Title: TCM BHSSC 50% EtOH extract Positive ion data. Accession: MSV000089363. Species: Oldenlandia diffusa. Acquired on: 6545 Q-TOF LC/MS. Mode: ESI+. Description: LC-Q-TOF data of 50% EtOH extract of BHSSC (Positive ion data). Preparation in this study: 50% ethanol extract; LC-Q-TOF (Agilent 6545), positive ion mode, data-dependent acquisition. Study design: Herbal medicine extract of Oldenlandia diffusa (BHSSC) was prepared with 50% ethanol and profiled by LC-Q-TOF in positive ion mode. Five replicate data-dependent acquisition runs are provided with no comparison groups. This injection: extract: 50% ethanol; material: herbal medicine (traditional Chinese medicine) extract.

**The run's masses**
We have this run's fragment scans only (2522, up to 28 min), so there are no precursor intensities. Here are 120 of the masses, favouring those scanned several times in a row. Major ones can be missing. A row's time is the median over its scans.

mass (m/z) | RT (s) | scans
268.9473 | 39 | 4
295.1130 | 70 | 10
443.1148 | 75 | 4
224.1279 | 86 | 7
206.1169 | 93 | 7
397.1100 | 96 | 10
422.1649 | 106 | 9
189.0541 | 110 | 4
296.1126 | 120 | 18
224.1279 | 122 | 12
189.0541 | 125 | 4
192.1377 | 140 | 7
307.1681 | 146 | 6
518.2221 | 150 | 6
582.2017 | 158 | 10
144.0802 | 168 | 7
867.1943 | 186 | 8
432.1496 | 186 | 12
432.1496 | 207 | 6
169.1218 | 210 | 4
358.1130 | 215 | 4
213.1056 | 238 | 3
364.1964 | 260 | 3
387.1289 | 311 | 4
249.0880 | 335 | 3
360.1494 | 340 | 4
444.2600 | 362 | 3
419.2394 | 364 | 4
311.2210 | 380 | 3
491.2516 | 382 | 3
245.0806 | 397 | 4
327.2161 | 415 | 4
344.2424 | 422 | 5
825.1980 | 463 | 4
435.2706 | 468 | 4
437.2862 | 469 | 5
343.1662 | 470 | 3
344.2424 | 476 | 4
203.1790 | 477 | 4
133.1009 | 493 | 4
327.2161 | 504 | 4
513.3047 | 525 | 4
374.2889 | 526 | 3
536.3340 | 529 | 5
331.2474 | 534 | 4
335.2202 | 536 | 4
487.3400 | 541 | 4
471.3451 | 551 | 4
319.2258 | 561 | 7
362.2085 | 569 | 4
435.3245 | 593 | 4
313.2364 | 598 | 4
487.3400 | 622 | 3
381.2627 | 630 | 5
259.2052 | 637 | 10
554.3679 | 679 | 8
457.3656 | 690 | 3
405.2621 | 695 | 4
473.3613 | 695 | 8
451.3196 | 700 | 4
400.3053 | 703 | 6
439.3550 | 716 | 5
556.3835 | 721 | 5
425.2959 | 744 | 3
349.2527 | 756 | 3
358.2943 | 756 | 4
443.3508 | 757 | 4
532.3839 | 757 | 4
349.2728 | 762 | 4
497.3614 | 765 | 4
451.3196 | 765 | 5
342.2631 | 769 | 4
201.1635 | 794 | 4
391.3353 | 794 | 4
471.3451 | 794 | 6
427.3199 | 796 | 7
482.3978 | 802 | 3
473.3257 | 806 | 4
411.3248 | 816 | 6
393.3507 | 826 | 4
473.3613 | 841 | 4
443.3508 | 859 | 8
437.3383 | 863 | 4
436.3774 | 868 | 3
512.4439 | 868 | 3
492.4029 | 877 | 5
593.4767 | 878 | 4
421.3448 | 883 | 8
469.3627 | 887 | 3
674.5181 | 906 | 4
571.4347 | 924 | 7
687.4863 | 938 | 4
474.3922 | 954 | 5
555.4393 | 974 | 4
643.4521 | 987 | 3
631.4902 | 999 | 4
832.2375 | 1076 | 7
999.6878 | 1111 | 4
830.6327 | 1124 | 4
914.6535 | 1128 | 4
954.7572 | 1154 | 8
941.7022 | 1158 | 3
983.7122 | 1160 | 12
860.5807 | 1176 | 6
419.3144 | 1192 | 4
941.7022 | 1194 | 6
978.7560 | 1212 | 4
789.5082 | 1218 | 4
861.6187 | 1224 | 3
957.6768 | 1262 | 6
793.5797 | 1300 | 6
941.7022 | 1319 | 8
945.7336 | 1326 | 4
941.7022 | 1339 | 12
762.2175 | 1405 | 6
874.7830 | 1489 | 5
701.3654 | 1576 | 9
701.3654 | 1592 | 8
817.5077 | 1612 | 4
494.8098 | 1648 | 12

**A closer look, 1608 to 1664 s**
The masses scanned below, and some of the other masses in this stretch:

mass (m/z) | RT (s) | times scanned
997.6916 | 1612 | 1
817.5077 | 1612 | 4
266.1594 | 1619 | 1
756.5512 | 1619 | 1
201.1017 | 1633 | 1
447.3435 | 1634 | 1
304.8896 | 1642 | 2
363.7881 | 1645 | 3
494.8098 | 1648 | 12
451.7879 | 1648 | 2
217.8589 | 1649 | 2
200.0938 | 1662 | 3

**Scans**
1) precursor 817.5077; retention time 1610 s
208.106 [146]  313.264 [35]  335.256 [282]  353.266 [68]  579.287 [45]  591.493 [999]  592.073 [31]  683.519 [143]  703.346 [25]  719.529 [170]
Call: A weak lead: SQDG 32:0, C41H78O12S, [M+Na]+.
Peaks: m/z 683.519 C38H76NaO6S+

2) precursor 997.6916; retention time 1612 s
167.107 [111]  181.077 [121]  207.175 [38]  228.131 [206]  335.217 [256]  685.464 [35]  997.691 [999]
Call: Tentative composition C57H98NaO12+.
Peaks: m/z 167.107 C10H15O2+; m/z 207.175 C14H23O+; m/z 335.217 C18H32NaO4+; m/z 997.691 C57H98NaO12+ (precursor)

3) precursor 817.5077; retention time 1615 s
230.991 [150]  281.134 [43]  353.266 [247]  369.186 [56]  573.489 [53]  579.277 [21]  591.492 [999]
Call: A weak lead: SQDG 32:0, C41H78O12S, [M+Na]+.
Peaks: m/z 573.489 C34H69O4S+

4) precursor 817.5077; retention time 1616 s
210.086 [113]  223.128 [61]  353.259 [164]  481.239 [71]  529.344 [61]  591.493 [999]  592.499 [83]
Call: A weak lead: SQDG 32:0, C41H78O12S, [M+Na]+. A better scan would help confirm this.
Peaks: m/z 223.128 C11H20NaO3+

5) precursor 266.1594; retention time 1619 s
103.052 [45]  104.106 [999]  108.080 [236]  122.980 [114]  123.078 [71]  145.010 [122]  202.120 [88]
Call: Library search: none. Candidate ion formulas, none certain: C11H24NO6+ 0.52. Losses from the precursor: C6H10O5 to 104.106. Low-mass fragments fit 104.106 C5H14NO+.

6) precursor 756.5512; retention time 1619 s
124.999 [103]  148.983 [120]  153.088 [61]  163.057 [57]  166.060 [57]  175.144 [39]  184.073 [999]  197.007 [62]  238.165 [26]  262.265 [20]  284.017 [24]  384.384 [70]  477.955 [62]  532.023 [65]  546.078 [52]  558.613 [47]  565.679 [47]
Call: Level 3: PC 34:3 | C42H78NO8P | [M+H]+.
Peaks: m/z 124.999 C2H6O4P+; m/z 184.073 C5H15NO4P+; m/z 384.384 C24H50NO2+

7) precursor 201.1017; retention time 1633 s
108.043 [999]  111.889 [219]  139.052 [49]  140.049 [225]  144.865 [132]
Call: C12H13N2O+; most likely C12H12N2O as [M+H]+. No structure assigned.
Peaks: m/z 108.043 C6H6NO+ (C6H7N lost); m/z 139.052 C11H7+ (CH6N2O lost); m/z 140.049 C10H6N+ (C2H7NO lost)
Chance of each structure for C12H12N2O [M+H]+: 4,4`-Oxydianiline, Nc1ccc(Oc2ccc(N)cc2)cc1 32%; not listed 68%

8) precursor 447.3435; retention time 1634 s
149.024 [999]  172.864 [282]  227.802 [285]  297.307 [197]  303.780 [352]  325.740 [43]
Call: Composition C26H48NaO4+; not identified further. This ion alone may not settle the call. Much of the strong signal is not assigned to this ion.

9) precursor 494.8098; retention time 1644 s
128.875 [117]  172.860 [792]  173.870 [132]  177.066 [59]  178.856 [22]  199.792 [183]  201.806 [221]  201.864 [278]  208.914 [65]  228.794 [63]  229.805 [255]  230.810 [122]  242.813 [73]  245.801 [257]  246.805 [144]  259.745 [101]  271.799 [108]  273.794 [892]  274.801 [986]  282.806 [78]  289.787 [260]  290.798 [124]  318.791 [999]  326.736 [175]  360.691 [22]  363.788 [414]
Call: Reads as inorganic or metal-containing ion.

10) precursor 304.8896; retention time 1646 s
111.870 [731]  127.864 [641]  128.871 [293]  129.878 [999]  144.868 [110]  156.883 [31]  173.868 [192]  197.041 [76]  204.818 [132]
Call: Reads as inorganic or metal-containing ion.

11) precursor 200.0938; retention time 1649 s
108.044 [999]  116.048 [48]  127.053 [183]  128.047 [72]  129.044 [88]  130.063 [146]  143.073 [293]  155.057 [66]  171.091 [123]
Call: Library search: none. Formula: undetermined.

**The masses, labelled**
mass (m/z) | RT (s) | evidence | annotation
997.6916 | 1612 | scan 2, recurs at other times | tentatively C57H98NaO12+ (perhaps background, or a peak's tail)
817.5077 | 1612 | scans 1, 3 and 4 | tentatively SQDG 32:0, C41H78O12S [M+Na]+
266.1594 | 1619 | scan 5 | unknown
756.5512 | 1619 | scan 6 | PC 34:3, C42H78NO8P [M+H]+
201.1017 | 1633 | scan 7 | probably C12H12N2O [M+H]+
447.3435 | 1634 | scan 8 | probably C26H48NaO4+ (the spectrum may be mixed)
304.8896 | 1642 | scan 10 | probably an inorganic or metal-containing ion
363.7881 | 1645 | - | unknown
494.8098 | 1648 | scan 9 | probably an inorganic or metal-containing ion
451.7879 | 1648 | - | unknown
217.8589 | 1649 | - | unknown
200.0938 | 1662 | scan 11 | unknown